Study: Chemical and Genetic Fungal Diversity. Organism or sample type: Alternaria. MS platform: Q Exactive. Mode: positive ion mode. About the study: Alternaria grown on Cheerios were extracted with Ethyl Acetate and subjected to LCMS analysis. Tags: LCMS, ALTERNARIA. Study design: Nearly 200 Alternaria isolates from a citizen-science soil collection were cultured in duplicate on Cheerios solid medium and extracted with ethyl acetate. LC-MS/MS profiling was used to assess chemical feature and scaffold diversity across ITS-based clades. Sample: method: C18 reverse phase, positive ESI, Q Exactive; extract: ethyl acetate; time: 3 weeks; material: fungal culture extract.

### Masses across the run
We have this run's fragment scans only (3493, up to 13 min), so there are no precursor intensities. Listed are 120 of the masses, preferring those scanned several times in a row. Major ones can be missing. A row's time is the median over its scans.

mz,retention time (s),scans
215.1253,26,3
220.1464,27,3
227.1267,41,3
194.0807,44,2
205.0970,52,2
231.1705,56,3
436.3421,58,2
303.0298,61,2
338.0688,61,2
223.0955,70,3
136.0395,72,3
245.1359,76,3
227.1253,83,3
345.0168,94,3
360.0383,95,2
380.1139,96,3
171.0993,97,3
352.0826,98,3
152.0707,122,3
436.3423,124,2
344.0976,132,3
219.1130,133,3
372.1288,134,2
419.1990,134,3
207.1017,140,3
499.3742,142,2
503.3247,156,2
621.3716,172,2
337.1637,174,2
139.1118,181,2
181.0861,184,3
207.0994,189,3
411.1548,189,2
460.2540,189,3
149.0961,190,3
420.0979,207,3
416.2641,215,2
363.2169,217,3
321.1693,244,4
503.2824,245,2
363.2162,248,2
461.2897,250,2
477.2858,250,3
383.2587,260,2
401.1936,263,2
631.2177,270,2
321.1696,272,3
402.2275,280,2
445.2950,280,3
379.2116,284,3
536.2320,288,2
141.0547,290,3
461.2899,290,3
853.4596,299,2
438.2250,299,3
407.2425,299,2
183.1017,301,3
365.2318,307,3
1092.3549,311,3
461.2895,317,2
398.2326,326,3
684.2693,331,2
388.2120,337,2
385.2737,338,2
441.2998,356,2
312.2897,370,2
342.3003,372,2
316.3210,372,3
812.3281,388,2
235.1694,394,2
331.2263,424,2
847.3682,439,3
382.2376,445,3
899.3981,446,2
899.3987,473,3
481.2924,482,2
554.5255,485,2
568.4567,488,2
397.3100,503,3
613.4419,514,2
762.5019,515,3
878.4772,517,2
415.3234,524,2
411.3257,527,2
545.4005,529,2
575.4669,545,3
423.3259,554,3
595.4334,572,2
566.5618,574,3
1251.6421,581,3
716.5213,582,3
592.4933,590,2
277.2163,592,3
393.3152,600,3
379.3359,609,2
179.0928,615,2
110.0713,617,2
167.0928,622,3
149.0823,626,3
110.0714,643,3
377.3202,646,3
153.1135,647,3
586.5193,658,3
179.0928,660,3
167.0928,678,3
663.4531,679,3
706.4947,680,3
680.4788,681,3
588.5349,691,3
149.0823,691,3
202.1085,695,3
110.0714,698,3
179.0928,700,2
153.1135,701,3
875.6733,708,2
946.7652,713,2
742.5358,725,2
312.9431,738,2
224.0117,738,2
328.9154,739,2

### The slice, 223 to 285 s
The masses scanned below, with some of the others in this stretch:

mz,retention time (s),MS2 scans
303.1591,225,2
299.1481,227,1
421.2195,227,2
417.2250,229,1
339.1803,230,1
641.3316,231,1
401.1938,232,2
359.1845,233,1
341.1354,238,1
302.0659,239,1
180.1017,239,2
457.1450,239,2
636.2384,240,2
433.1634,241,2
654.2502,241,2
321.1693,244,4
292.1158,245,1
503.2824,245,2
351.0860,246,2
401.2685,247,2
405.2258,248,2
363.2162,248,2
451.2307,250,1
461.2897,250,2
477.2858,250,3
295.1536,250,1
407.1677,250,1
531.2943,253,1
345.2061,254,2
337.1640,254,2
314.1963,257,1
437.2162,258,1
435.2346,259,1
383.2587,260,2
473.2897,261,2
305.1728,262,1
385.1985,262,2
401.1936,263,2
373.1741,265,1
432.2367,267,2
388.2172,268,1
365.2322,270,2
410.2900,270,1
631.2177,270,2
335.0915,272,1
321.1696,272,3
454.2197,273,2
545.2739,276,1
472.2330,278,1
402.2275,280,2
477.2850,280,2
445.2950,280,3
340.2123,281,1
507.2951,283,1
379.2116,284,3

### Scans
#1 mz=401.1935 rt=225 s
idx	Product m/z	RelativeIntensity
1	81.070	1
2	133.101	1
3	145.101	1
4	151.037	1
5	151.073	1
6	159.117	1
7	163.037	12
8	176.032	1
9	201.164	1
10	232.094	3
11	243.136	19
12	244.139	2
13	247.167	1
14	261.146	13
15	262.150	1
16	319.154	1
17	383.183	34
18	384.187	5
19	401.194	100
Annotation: Ion C21H30NaO6+, likely [M+Na]+ of C21H30O6; structure open. Confidence 0.96.
Peaks:
163.037 = C7H8NaO3+
243.136 = C14H20NaO2+
261.146 = C14H22NaO3+
383.183 = C21H28NaO5+ (loss of H2O)
401.194 = precursor

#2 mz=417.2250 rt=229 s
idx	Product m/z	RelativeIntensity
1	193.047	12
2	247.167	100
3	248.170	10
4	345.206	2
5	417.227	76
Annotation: Ion C22H34NaO6+, likely [M+Na]+ of C22H34O6; structure open. Confidence 0.96.
Peaks:
193.047 = C8H10NaO4+
247.167 = C14H24NaO2+
417.227 = precursor
Ranked candidates for C22H34O6 [M+Na]+:
Guignardone W, COC1CC(O)C2=C(CC3C(C(C)=CCC(O)C(C)(C)O)CCC3(C)O2)C1=O, p=0.44
other, p=0.56

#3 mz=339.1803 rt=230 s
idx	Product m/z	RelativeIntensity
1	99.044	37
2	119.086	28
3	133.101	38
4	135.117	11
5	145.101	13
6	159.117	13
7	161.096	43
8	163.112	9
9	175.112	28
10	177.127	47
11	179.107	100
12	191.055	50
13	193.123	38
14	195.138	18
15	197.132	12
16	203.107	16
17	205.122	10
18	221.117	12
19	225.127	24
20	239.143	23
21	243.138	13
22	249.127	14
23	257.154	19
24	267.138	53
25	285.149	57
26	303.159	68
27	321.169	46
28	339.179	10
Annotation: Composition C18H27O6+; not identified further. Confidence 0.98.
Peaks:
99.044 = C5H7O2+
119.086 = C9H11+
133.101 = C10H13+
135.117 = C10H15+
145.101 = C11H13+
159.117 = C12H15+
161.096 = C11H13O+
163.112 = C11H15O+
175.112 = C12H15O+
177.127 = C12H17O+
179.107 = C11H15O2+
191.055 = C7H11O6+
193.123 = C12H17O2+
195.138 = C12H19O2+
197.132 = C15H17+
203.107 = C13H15O2+
205.122 = C13H17O2+
221.117 = C13H17O3+
225.127 = C16H17O+
239.143 = C17H19O+
243.138 = C16H19O2+
249.127 = C18H17O+
257.154 = C17H21O2+
267.138 = C18H19O2+
285.149 = C18H21O3+ (loss of 3 H2O)
303.159 = C18H23O4+ (loss of 2 H2O)
321.169 = C18H25O5+ (loss of H2O)
339.179 = precursor

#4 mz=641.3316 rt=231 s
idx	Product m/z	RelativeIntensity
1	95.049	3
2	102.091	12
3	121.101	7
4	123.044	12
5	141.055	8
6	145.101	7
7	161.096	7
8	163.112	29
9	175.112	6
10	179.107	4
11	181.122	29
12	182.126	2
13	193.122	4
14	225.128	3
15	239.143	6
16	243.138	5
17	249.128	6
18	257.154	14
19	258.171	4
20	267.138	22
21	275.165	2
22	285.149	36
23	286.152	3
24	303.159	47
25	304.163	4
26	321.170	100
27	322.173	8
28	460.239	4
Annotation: Composition C36H49O10+; not identified further. Confidence 0.93.
Peaks:
121.101 = C9H13+
123.044 = C7H7O2+
141.055 = C7H9O3+
145.101 = C11H13+
161.096 = C11H13O+
163.112 = C11H15O+
175.112 = C12H15O+
179.107 = C11H15O2+
181.122 = C11H17O2+
239.143 = C17H19O+
243.138 = C16H19O2+
249.128 = C18H17O+
257.154 = C17H21O2+
267.138 = C18H19O2+
285.149 = C18H21O3+
303.159 = C18H23O4+
321.170 = C18H25O5+

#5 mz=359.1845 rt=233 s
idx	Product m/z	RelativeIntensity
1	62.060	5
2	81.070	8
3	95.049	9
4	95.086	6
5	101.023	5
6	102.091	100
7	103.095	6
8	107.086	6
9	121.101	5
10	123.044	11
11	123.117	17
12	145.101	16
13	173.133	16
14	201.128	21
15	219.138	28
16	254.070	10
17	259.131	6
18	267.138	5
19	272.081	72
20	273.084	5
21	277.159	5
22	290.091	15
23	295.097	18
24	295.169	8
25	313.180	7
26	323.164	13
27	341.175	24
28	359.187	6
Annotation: Tentative composition C21H27O5+.

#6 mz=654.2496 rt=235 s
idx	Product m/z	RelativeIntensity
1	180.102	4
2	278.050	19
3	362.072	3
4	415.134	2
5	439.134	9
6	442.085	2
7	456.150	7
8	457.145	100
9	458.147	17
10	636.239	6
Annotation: Formula C28H34F3N7O8 ([M+H]+), rings plus double bonds: 14. No structure assigned.
Peaks:
278.050 = C8H7F3N5O3+
456.150 = C19H21F3N5O5+
636.239 = C28H33F3N7O7+ (loss of H2O)

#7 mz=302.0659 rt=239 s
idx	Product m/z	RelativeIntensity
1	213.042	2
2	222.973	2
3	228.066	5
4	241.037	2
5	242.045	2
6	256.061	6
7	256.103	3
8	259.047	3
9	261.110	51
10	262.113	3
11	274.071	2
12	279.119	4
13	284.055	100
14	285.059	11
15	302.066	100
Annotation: Ion C15H12NO6+, likely [M+H]+ of C15H11NO6; structure open. Confidence 0.96.
Peaks:
228.066 = C13H10NO3+ (loss of C2H2O3)
256.061 = C14H10NO4+ (loss of CH2O2)
284.055 = C15H10NO5+ (loss of H2O)
302.066 = precursor

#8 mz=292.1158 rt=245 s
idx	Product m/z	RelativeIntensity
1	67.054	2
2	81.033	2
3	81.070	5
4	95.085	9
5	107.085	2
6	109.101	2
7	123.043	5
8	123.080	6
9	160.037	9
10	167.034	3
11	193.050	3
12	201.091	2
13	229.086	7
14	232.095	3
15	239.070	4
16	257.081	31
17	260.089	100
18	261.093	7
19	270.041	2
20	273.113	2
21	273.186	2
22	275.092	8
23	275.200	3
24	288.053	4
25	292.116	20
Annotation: Ion C13H19NNaO5+, likely [M+Na]+ of C13H19NO5; structure open. Confidence 0.91.
Peaks:
81.070 = C6H9+
95.085 = C7H11+
123.043 = C5H8NaO2+
123.080 = C8H11O+
160.037 = C7H7NNaO2+
260.089 = C12H15NNaO4+ (loss of CH4O)
292.116 = precursor

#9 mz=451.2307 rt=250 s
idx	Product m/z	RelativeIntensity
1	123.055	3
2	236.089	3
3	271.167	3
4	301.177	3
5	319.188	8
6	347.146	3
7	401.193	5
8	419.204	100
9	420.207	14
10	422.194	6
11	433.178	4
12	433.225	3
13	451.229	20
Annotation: Ion C22H36NaO8+, likely [M+Na]+ of C22H36O8; structure open. Confidence 0.95.
Peaks:
319.188 = C17H28NaO4+
419.204 = C21H32NaO7+ (loss of CH4O)
451.229 = precursor

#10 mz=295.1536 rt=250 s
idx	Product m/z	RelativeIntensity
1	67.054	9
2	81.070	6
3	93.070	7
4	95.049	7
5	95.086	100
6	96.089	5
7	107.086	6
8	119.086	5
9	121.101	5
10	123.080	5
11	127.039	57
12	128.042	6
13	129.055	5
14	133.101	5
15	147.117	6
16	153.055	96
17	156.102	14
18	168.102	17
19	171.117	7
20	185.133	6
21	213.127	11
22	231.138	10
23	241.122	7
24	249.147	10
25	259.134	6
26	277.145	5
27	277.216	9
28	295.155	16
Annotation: Ion C16H23O5+, likely [M+H]+ of C16H22O5; structure open. Confidence 0.90.
Peaks:
67.054 = C5H7+
81.070 = C6H9+
93.070 = C7H9+
95.049 = C6H7O+
95.086 = C7H11+
107.086 = C8H11+
119.086 = C9H11+
121.101 = C9H13+
123.080 = C8H11O+
127.039 = C6H7O3+
129.055 = C6H9O3+
133.101 = C10H13+
147.117 = C11H15+
153.055 = C8H9O3+
171.117 = C13H15+
185.133 = C14H17+
213.127 = C15H17O+
231.138 = C15H19O2+ (loss of CH2O2 + H2O)
241.122 = C16H17O2+ (loss of 3 H2O)
295.155 = precursor

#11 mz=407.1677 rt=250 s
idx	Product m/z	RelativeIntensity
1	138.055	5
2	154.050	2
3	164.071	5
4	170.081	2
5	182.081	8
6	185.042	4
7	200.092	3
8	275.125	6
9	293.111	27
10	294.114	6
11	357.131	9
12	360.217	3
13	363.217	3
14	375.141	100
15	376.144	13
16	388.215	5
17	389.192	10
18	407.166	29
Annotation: Tentative composition C19H28NaO8+. A better scan would help confirm this. Confidence 0.81.
Peaks:
275.125 = C14H20NaO4+
375.141 = C18H24NaO7+ (loss of CH4O)
407.166 = precursor

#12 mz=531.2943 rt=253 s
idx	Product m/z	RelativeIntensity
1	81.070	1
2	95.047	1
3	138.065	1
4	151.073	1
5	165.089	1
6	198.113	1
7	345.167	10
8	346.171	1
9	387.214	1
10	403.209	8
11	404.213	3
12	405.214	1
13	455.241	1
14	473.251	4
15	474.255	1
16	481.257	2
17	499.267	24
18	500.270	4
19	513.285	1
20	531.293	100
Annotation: Ion C28H44NaO8+, likely [M+Na]+ of C28H44O8; structure open. Confidence 0.97.
Peaks:
345.167 = C18H26NaO5+
403.209 = C21H32NaO6+
473.251 = C25H38NaO7+ (loss of C3H6O)
499.267 = C27H40NaO7+ (loss of CH4O)
531.293 = precursor

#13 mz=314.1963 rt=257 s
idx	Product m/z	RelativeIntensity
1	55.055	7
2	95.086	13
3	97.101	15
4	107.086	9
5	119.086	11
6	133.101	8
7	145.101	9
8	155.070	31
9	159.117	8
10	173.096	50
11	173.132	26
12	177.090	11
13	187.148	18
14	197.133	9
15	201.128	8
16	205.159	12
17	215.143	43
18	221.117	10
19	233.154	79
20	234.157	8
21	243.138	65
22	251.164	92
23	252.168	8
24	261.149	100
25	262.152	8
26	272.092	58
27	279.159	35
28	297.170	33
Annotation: Ion C16H28NO5+, likely [M+NH4]+ of C16H24O5; structure open. Confidence 0.99.
Peaks:
55.055 = C4H7+
95.086 = C7H11+
97.101 = C7H13+
107.086 = C8H11+
119.086 = C9H11+
133.101 = C10H13+
145.101 = C11H13+
155.070 = C8H11O3+
159.117 = C12H15+
173.132 = C13H17+
187.148 = C14H19+
197.133 = C15H17+
201.128 = C14H17O+
205.159 = C14H21O+
215.143 = C15H19O+
221.117 = C13H17O3+
233.154 = C15H21O2+
243.138 = C16H19O2+
251.164 = C15H23O3+ (loss of CH5NO2)
261.149 = C16H21O3+ (loss of 2 H2O + NH3)
279.159 = C16H23O4+ (loss of H2O + NH3)
297.170 = C16H25O5+ (loss of NH3)

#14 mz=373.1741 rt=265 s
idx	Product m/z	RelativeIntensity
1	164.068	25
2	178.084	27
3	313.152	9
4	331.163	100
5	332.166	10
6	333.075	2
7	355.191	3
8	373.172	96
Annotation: Tentative composition C18H26N2NaO5+. Confidence 0.58.
Peaks:
164.068 = C7H11NNaO2+
178.084 = C8H13NNaO2+
313.152 = C16H22N2NaO3+ (loss of C2H4O2)
331.163 = C16H24N2NaO4+ (loss of C2H2O)
373.172 = precursor
Ranked candidates for C18H26N2O5 [M+Na]+:
COC(=O)C(Cc1ccc(O)cc1)NC(=O)C(CC(C)C)NC(C)=O, p=0.06
COc1ccc(N(CCC(=O)NCC2CCCO2)C(C)=O)c(OC)c1, p=0.05
COc1ccc(N(CCNC(=O)C2CCOCC2)C(C)=O)c(OC)c1, p=0.04
other, p=0.85

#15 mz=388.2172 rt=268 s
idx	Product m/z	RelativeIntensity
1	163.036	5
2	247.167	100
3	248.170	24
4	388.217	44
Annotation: Ion C21H32NaO5+, likely [M+Na]+ of C21H32O5; structure open. The selected precursor is its M+1 isotope peak. Confidence 0.86.

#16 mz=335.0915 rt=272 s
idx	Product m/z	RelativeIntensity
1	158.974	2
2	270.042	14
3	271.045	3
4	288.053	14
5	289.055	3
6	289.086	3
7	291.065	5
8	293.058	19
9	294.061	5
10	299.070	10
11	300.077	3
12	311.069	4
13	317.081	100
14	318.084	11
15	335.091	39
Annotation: Ion C20H15O5+, likely [M+H]+ of C20H14O5; structure open. Confidence 0.87.
Peaks:
291.065 = C18H11O4+ (loss of C2H4O)
299.070 = C20H11O3+ (loss of 2 H2O)
317.081 = C20H13O4+ (loss of H2O)
335.091 = precursor
Ranked candidates for C20H14O5 [M+H]+:
O=C1C=Cc2c3c4c(c(O)ccc4c4ccc(O)c1c24)C(O)CC3O (in silico), p=0.09
O=C1CC2C(=C3c4c2ccc(O)c4C(=O)CC3O)c2cccc(O)c21 (in silico), p=0.04
other, p=0.87

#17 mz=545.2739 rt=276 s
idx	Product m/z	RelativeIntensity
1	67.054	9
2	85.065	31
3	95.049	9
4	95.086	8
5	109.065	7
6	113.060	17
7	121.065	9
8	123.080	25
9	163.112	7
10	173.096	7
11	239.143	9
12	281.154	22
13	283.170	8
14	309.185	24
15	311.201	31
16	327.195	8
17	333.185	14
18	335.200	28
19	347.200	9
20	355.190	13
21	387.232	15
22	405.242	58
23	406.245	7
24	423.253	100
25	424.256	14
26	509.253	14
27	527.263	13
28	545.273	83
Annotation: Composition C30H41O9+; not identified further. Confidence 0.95.
Peaks:
67.054 = C5H7+
85.065 = C5H9O+
95.049 = C6H7O+
95.086 = C7H11+
109.065 = C7H9O+
113.060 = C6H9O2+
121.065 = C8H9O+
123.080 = C8H11O+
163.112 = C11H15O+
173.096 = C12H13O+
239.143 = C17H19O+
281.154 = C19H21O2+
283.170 = C19H23O2+
309.185 = C21H25O2+
311.201 = C21H27O2+
327.195 = C21H27O3+
333.185 = C23H25O2+
335.200 = C23H27O2+
347.200 = C24H27O2+
355.190 = C22H27O4+
387.232 = C27H31O2+
405.242 = C27H33O3+
423.253 = C27H35O4+
509.253 = C30H37O7+ (loss of 2 H2O)
527.263 = C30H39O8+ (loss of H2O)
545.273 = precursor

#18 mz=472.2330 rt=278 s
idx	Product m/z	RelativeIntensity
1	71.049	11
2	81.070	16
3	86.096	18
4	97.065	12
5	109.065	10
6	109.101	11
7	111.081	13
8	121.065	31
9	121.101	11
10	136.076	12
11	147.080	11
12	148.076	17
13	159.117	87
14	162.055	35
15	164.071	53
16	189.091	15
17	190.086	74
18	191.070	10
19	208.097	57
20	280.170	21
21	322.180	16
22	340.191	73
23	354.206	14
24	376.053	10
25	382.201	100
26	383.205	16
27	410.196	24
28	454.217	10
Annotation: Composition C26H34NO7+; not identified further. Confidence 0.93.
Peaks:
71.049 = C4H7O+
81.070 = C6H9+
86.096 = C5H12N+
97.065 = C6H9O+
109.065 = C7H9O+
109.101 = C8H13+
111.081 = C7H11O+
121.065 = C8H9O+
121.101 = C9H13+
136.076 = C8H10NO+
147.080 = C10H11O+
148.076 = C9H10NO+
159.117 = C12H15+
162.055 = C9H8NO2+
164.071 = C9H10NO2+
189.091 = C12H13O2+
190.086 = C11H12NO2+
191.070 = C11H11O3+
208.097 = C11H14NO3+
280.170 = C19H22NO+
322.180 = C21H24NO2+
340.191 = C21H26NO3+
354.206 = C22H28NO3+
382.201 = C23H28NO4+ (loss of C3H6O3)
410.196 = C24H28NO5+ (loss of C2H6O2)

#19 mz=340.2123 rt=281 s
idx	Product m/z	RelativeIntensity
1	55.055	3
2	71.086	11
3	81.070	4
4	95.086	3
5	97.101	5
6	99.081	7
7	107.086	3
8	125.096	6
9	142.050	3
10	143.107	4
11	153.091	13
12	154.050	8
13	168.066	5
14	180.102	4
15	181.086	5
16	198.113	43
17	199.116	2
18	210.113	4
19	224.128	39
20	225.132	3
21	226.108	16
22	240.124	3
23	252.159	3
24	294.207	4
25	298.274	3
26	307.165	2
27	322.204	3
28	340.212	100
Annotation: Ion C18H30NO5+, likely [M+H]+ of C18H29NO5; structure open. Confidence 0.87.
Peaks:
55.055 = C4H7+
71.086 = C5H11+
81.070 = C6H9+
95.086 = C7H11+
97.101 = C7H13+
99.081 = C6H11O+
107.086 = C8H11+
125.096 = C8H13O+
142.050 = C6H8NO3+
143.107 = C8H15O2+
153.091 = C9H13O2+
154.050 = C7H8NO3+
168.066 = C8H10NO3+
180.102 = C10H14NO2+
181.086 = C10H13O3+
198.113 = C10H16NO3+
210.113 = C11H16NO3+
224.128 = C12H18NO3+
226.108 = C11H16NO4+
240.124 = C12H18NO4+
252.159 = C14H22NO3+ (loss of C4H8O2)
294.207 = C17H28NO3+ (loss of CH2O2)
340.212 = precursor

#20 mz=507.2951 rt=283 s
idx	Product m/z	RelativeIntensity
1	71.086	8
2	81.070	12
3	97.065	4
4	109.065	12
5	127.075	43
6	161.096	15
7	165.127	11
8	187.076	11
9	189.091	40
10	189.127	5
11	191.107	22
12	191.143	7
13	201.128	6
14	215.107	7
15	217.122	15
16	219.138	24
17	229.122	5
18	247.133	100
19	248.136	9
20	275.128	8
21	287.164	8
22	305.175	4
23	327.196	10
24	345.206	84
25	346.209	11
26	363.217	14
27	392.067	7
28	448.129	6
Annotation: Composition C28H43O8+; not identified further. Confidence 0.94.
Peaks:
71.086 = C5H11+
81.070 = C6H9+
97.065 = C6H9O+
109.065 = C7H9O+
127.075 = C7H11O2+
161.096 = C11H13O+
165.127 = C11H17O+
187.076 = C12H11O2+
189.091 = C12H13O2+
189.127 = C13H17O+
191.107 = C12H15O2+
191.143 = C13H19O+
201.128 = C14H17O+
215.107 = C14H15O2+
217.122 = C14H17O2+
219.138 = C14H19O2+
229.122 = C15H17O2+
247.133 = C15H19O3+
275.128 = C16H19O4+
287.164 = C18H23O3+
305.175 = C18H25O4+
327.196 = C21H27O3+
345.206 = C21H29O4+
363.217 = C21H31O5+

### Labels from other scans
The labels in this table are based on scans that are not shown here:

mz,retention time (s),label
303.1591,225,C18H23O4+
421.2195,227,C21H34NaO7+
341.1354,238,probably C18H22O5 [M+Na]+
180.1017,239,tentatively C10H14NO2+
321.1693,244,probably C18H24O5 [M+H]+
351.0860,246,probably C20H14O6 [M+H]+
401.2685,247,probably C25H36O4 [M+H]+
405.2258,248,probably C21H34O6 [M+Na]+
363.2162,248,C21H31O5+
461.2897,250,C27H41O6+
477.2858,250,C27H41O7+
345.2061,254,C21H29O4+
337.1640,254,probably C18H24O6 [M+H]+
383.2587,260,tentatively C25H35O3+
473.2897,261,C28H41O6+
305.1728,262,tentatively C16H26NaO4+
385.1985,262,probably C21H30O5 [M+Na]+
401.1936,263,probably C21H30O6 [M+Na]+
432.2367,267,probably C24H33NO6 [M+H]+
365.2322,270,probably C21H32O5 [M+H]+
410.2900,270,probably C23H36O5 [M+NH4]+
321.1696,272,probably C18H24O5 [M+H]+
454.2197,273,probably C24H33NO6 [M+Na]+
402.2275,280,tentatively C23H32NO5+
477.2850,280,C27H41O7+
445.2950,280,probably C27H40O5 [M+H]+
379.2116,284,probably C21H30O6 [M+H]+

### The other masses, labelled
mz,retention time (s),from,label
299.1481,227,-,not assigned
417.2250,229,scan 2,probably C22H34O6 [M+Na]+
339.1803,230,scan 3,C18H27O6+
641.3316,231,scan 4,C36H49O10+
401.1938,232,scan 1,probably C21H30O6 [M+Na]+
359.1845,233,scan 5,tentatively C21H27O5+
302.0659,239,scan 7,probably C15H11NO6 [M+H]+
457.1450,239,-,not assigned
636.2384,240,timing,probably [M+H-H2O]+ of the molecule that gives 654.2502 (C28H34F3N7O8)
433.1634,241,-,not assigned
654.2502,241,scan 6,probably C28H34F3N7O8 [M+H]+
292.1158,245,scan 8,probably C13H19NO5 [M+Na]+
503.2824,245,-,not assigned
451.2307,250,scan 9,probably C22H36O8 [M+Na]+
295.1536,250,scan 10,probably C16H22O5 [M+H]+
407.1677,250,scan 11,tentatively C19H28NaO8+
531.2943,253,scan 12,probably C28H44O8 [M+Na]+
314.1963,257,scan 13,probably C16H24O5 [M+NH4]+
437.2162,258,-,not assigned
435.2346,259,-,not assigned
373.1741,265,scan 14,tentatively C18H26N2NaO5+
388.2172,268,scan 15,perhaps an isotope peak of C21H32NaO5+
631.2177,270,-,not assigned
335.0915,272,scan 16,probably C20H14O5 [M+H]+
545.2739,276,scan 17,C30H41O9+
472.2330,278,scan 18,C26H34NO7+
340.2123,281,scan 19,probably C18H29NO5 [M+H]+
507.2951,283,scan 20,C28H43O8+

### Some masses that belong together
- At 241 s, 2 masses probably come from one molecule, C28H34F3N7O8: 654.2502 [M+H]+ and 636.2384 [M+H-H2O]+.